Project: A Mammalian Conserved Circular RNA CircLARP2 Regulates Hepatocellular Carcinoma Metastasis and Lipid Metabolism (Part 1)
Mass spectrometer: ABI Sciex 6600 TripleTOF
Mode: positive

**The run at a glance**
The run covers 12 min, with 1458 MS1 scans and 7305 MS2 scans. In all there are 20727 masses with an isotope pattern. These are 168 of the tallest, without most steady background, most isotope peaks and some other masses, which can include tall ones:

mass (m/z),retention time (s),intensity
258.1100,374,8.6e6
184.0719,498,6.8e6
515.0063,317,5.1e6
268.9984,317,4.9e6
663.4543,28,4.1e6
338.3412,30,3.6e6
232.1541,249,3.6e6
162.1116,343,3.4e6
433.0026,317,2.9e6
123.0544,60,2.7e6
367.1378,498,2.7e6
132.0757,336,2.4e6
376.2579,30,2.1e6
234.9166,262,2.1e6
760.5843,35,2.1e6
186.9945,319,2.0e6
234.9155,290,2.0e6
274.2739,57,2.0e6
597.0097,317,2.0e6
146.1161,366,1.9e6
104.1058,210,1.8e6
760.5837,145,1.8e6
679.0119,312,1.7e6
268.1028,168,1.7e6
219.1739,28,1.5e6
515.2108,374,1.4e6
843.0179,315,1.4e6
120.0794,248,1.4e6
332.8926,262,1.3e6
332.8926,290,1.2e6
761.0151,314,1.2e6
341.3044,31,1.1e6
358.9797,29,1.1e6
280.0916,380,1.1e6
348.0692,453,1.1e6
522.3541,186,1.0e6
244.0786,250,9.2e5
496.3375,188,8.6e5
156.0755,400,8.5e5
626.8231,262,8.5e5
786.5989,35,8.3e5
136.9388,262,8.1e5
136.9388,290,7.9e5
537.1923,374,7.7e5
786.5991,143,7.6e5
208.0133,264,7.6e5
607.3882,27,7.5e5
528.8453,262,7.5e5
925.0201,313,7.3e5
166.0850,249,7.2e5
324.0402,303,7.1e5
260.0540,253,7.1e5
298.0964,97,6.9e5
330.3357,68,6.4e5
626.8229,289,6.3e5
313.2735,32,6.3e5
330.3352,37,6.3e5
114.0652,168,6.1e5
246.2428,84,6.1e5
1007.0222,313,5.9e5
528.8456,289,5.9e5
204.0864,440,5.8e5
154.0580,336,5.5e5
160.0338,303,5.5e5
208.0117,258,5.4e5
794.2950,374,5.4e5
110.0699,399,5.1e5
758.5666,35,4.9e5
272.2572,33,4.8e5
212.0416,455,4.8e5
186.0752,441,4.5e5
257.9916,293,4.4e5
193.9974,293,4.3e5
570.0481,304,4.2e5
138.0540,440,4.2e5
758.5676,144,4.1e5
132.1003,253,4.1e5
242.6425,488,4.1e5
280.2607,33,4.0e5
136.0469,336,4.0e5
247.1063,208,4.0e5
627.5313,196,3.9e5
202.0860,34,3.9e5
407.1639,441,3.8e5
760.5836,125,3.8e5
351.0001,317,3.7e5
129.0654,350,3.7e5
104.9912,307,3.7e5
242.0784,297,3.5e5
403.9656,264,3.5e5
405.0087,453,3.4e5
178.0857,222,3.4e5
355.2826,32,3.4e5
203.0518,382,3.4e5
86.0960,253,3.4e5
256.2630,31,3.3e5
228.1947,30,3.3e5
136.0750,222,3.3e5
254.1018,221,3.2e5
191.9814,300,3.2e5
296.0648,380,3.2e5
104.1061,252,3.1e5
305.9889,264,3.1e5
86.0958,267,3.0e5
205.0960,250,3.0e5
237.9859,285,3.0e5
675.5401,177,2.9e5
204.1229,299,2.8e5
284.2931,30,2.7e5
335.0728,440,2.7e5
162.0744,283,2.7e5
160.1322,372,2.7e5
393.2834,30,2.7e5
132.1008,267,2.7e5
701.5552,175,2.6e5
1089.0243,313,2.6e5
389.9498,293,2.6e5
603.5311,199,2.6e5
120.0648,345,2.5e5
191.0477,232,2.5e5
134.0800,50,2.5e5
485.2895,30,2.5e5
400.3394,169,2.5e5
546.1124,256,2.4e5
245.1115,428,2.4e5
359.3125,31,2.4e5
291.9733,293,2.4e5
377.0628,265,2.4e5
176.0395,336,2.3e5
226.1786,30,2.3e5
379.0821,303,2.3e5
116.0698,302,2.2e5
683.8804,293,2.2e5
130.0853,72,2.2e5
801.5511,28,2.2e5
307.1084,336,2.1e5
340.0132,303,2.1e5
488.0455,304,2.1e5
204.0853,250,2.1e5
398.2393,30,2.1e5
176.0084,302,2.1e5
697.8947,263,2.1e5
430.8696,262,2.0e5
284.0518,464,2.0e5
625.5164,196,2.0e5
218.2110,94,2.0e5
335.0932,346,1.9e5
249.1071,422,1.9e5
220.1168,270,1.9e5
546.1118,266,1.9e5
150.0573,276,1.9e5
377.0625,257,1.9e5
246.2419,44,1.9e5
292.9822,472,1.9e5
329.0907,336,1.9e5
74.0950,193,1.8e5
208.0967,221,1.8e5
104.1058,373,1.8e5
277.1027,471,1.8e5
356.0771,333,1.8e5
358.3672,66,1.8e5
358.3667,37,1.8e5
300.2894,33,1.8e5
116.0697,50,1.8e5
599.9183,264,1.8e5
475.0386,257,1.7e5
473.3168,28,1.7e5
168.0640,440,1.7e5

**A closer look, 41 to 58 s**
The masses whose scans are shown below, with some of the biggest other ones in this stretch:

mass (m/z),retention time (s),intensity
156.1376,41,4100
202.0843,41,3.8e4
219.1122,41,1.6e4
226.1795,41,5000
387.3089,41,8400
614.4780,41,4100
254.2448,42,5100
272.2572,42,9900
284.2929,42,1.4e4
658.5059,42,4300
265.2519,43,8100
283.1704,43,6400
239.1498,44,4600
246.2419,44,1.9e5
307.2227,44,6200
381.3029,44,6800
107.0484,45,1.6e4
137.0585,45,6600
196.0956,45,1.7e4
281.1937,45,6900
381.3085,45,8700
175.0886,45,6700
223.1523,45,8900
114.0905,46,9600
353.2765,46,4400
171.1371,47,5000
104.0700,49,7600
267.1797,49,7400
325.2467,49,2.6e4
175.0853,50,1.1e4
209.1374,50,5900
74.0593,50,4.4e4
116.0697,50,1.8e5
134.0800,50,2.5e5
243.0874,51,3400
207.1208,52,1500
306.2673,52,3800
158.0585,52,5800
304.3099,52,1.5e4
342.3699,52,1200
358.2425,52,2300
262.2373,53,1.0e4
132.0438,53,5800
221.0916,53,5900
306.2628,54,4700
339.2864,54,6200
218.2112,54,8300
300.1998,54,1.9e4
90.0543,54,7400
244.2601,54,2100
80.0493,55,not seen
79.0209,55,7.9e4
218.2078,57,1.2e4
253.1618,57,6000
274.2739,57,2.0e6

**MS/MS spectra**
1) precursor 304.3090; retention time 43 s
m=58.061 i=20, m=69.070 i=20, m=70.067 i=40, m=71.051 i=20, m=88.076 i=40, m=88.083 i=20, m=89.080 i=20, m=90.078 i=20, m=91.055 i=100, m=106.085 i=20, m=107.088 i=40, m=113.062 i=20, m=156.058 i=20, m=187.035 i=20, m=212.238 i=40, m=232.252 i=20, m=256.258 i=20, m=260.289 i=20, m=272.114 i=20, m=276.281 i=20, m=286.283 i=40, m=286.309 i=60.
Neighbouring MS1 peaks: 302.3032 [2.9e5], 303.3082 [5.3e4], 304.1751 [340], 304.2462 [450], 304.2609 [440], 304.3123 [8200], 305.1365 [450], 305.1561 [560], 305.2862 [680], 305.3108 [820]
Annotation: By mass alone: 91.055 C7H7+, 88.076 C4H10NO+, 69.070 C5H9+. Possible markers: 91.055 (benzyl or tropylium).

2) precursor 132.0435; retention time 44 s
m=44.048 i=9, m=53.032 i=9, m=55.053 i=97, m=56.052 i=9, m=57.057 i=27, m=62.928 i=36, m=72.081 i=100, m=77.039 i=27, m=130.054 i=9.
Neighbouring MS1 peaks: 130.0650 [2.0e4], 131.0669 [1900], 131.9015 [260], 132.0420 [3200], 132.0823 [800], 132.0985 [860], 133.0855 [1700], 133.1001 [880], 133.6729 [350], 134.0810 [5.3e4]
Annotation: Ion formula probably C8H6NO+. Possibly formed in the source. Some main peaks are unassigned, so the spectrum may be mixed.

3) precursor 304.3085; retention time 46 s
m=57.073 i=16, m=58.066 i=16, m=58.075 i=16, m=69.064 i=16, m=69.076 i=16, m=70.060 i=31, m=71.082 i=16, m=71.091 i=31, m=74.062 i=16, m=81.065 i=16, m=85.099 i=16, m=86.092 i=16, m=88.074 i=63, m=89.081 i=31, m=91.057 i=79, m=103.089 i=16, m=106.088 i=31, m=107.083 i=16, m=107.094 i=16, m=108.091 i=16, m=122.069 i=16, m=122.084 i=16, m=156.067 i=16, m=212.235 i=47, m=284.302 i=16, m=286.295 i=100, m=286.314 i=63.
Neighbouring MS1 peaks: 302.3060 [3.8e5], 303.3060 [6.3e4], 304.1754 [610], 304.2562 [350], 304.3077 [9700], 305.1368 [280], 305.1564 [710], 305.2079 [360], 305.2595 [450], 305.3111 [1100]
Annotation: Neutral losses: HF to 284.302. By mass alone: 58.066 C3H8N+.

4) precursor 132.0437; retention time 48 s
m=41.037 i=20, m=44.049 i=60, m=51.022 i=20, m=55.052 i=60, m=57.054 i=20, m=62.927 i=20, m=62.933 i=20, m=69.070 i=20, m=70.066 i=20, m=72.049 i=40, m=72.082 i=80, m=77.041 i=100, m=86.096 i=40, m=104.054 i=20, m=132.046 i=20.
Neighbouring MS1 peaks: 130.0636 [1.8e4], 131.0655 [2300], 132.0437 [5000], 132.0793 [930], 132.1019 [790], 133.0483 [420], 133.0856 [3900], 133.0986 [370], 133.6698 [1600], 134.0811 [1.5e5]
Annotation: Ion formula probably C8H6NO+. Possibly formed in the source. Some main peaks are unassigned, so the spectrum may be mixed.

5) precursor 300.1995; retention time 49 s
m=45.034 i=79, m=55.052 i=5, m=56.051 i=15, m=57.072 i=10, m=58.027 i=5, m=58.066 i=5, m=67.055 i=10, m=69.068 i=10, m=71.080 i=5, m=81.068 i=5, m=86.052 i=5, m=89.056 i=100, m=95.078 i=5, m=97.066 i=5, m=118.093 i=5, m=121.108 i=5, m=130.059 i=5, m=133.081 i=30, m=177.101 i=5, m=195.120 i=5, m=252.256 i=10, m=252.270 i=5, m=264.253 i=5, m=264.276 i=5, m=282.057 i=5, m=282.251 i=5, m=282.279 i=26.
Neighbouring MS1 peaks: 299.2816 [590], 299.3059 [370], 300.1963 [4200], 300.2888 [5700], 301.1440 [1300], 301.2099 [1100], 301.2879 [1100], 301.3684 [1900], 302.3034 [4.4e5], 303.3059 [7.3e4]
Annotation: Ion formula probably C12H30NO7+. This scan alone may not settle the call. Some main peaks are unassigned, so the spectrum may be mixed.

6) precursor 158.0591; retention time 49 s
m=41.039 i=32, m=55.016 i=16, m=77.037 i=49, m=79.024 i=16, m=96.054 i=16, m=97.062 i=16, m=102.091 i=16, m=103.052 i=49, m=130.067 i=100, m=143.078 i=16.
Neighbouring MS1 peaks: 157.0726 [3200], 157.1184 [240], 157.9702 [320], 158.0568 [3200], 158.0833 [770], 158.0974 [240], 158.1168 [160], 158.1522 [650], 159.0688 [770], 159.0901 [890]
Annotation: Ion formula probably C10H8NO+. This scan alone may not settle the call.

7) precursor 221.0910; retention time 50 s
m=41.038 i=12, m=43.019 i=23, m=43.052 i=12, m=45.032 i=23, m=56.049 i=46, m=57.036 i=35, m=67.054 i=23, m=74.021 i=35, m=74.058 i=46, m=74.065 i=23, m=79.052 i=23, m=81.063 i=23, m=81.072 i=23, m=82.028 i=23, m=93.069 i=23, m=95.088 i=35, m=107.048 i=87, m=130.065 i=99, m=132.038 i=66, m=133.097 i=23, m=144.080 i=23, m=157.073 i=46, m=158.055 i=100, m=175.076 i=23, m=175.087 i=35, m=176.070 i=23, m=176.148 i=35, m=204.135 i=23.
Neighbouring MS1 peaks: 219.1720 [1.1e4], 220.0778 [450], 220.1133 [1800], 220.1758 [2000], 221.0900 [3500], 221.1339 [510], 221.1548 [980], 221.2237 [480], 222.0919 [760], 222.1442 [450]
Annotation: Ion formula probably C11H13N2O3+. Some main peaks are unassigned, so the spectrum may be mixed.

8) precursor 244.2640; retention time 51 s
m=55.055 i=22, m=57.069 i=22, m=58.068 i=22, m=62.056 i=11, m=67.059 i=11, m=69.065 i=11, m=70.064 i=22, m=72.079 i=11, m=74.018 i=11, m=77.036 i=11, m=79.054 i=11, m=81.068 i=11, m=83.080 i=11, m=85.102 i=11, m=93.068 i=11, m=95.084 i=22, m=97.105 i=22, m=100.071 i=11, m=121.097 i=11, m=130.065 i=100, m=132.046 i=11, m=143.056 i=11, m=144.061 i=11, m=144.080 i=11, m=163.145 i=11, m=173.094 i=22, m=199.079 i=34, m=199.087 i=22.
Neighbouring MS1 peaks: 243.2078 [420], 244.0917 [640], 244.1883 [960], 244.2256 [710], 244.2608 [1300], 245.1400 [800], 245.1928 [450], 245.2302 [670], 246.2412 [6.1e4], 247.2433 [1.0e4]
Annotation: By mass alone: 85.102 C6H13+, 57.069 C4H9+.

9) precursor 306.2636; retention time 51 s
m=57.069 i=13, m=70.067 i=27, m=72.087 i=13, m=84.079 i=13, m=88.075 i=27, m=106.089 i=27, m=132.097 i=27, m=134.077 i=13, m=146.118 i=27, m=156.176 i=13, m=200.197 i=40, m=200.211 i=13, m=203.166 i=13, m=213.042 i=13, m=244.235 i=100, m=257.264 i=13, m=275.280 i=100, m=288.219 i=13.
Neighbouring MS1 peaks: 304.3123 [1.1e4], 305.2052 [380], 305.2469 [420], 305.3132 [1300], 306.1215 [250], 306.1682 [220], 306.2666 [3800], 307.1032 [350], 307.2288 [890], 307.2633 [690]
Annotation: By mass alone: 88.075 C4H10NO+, 84.079 C5H10N+, 57.069 C4H9+.

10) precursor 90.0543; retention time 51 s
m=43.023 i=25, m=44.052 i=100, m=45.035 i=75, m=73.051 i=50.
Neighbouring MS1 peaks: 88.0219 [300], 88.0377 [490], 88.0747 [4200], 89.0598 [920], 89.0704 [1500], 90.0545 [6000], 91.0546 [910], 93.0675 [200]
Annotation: Composition C3H8NO2+; not identified further. This scan alone may not settle the call. Some main peaks are unassigned, so the spectrum may be mixed.

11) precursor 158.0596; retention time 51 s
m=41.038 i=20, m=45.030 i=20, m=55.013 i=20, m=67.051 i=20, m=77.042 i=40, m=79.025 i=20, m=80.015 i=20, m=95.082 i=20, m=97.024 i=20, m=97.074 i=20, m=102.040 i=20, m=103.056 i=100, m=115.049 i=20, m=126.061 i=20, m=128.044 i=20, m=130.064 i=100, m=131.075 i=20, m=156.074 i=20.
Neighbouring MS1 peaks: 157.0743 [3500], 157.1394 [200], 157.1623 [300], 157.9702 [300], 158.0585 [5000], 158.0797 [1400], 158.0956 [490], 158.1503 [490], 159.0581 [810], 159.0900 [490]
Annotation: Ion formula probably C10H8NO+. This scan alone may not settle the call. Some main peaks are unassigned, so the spectrum may be mixed.

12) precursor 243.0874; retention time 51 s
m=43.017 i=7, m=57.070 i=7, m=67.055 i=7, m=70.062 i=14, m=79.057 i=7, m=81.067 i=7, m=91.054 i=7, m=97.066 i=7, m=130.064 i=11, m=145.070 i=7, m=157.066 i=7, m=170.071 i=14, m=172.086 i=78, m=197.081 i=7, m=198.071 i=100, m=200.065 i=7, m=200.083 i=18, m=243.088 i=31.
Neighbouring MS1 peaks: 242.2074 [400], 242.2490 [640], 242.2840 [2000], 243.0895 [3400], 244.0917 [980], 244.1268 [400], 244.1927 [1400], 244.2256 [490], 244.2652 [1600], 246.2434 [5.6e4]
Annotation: Tentatively lumichrome, Cc1cc2nc3[nH]c(=O)[nH]c(=O)c3nc2cc1C (C12H10N4O2, [M+H]+).

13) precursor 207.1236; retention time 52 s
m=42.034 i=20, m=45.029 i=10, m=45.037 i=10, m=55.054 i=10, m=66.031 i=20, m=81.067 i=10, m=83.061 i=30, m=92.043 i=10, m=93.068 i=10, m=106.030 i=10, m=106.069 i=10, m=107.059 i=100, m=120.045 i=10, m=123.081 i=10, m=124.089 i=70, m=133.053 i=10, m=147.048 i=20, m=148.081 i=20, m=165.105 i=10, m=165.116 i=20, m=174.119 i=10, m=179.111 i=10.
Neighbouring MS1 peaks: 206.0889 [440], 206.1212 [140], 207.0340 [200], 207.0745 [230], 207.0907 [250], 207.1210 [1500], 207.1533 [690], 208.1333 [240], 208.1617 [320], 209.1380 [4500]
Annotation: Ion formula probably C10H15N4O+. The call may need more than this one scan. Some main peaks are unassigned, so the spectrum may be mixed. The spectrum may be mixed.

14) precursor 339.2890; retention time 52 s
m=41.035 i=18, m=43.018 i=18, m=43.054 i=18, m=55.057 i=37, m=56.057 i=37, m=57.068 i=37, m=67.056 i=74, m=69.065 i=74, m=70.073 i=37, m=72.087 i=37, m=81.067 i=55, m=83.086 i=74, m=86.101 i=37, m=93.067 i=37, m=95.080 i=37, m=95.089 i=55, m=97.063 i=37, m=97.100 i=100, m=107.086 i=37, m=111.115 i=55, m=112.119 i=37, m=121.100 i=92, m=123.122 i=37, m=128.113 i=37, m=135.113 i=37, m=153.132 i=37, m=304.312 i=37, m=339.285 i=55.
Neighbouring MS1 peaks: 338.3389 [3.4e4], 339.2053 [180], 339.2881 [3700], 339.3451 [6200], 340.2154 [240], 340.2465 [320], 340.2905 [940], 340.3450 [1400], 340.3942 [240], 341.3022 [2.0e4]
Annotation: By mass alone: 107.086 C8H11+, 97.100 C7H13+, 83.086 C6H11+, 43.054 C3H7+, 43.018 C2H3O+. The spectrum may be mixed.

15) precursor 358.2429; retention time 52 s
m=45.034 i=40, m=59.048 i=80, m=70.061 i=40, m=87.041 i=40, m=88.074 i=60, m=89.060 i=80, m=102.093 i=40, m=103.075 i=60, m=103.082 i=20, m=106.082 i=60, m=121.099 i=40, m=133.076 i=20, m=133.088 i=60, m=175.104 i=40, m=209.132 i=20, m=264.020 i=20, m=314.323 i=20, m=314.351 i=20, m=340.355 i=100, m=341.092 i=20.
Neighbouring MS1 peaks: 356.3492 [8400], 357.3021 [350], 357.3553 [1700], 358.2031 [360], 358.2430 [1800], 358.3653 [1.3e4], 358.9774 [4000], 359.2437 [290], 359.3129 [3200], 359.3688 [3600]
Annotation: Ion formula probably C15H36NO8+. The spectrum may be mixed.

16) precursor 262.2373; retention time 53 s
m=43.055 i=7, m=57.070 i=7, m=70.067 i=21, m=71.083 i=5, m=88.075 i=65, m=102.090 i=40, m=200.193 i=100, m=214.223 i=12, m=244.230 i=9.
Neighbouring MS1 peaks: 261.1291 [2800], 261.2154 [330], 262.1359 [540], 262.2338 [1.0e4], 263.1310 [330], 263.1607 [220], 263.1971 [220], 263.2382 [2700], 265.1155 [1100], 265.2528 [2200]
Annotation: Composition C14H32NO3+; not identified further. This scan alone may not settle the call.

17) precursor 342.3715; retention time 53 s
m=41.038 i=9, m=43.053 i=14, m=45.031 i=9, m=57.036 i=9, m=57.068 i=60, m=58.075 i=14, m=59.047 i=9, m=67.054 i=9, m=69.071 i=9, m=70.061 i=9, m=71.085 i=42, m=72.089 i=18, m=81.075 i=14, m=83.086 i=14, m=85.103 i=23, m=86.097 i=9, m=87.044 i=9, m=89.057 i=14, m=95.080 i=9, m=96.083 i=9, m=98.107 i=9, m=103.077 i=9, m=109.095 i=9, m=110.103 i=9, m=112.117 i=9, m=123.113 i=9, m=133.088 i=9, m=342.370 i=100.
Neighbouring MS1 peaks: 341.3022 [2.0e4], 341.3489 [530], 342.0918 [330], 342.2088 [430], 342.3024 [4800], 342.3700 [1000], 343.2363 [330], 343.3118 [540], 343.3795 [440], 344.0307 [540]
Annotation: By mass alone: 87.044 C4H7O2+, 86.097 C5H12N+, 83.086 C6H11+, 71.085 C5H11+, 69.071 C5H9+, 41.038 C3H5+. Possible markers: 86.097 (leucine or isoleucine immonium). The spectrum may be mixed.

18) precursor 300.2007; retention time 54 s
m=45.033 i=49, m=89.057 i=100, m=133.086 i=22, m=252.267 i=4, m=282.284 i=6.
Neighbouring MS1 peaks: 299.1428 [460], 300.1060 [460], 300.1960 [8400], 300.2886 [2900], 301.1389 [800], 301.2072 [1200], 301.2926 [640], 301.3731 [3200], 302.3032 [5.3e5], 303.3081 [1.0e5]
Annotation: Composition C12H30NO7+; not identified further. Some main peaks are unassigned, so the spectrum may be mixed.

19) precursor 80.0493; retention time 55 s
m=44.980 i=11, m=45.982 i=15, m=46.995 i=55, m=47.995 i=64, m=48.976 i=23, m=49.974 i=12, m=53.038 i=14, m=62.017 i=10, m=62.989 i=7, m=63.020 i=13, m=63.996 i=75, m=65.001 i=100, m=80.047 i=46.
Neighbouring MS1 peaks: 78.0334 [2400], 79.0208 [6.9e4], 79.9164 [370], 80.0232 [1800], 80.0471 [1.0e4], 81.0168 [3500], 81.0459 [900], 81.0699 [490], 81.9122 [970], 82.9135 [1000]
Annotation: Ion formula probably C5H6N+. Possibly formed in the source. Some main peaks are unassigned, so the spectrum may be mixed.

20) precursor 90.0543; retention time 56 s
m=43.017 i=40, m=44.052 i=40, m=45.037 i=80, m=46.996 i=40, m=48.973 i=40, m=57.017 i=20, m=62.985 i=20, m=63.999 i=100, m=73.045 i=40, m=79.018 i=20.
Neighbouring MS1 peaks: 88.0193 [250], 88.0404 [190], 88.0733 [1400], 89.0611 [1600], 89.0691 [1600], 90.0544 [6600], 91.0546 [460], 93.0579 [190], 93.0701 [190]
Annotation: Composition C3H8NO2+; not identified further. This scan alone may not settle the call. Some main peaks are unassigned, so the spectrum may be mixed.

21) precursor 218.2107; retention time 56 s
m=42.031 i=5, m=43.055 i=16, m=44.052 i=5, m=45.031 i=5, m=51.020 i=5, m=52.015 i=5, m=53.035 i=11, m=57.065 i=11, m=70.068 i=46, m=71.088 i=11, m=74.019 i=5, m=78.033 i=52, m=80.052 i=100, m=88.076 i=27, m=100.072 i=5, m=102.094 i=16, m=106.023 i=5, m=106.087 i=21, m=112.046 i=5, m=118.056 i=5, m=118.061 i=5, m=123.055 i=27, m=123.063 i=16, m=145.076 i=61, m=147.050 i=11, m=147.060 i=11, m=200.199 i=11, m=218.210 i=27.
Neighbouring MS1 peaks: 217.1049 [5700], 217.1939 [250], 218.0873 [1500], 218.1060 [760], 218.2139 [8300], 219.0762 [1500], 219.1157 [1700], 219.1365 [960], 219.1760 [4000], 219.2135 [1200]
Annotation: Composition C12H28NO2+; not identified further. This scan alone may not settle the call. Some main peaks are unassigned, so the spectrum may be mixed.

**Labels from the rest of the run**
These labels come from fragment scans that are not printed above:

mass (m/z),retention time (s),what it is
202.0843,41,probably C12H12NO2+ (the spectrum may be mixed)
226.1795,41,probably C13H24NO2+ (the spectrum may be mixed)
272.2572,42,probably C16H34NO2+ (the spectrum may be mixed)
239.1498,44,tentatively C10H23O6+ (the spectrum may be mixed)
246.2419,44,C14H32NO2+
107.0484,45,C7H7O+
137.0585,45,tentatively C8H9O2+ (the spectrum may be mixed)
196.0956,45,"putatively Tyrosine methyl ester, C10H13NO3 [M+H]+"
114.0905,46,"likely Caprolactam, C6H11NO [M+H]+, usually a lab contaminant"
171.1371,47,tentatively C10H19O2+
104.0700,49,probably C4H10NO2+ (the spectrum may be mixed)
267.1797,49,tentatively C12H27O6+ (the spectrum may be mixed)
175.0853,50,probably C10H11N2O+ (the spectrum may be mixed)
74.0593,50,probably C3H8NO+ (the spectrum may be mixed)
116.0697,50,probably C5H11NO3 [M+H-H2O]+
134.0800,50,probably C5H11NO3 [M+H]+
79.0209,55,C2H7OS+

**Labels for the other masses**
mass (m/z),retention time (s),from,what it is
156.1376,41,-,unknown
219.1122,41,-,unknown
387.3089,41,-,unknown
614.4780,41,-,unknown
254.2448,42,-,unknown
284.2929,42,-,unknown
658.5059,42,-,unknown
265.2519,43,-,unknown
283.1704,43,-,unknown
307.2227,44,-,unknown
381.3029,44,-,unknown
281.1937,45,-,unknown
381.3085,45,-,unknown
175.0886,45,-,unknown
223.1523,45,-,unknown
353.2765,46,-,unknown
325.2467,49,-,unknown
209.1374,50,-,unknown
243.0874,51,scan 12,"tentatively lumichrome, C12H10N4O2 [M+H]+"
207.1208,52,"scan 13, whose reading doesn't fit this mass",unknown
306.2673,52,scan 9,unknown
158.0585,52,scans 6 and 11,tentatively C10H8NO+
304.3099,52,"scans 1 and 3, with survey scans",probably an isotope peak of 302.3045
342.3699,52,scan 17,unknown
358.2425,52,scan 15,tentatively C15H36NO8+ (the spectrum may be mixed)
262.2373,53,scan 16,probably C14H32NO3+
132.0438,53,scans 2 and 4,tentatively C8H6NO+ (the spectrum may be mixed)
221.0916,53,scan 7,tentatively C11H13N2O3+ (the spectrum may be mixed)
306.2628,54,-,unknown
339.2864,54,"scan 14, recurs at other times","unknown (perhaps background, or a peak's tail)"
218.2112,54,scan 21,probably C12H28NO2+ (the spectrum may be mixed)
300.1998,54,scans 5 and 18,tentatively C12H30NO7+ (the spectrum may be mixed)
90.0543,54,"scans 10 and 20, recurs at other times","probably C3H8NO2+ (the spectrum may be mixed) (perhaps background, or a peak's tail)"
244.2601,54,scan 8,unknown
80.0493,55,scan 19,"tentatively C5H6N+ (the spectrum may be mixed) (not in the survey scan, so doubtful)"
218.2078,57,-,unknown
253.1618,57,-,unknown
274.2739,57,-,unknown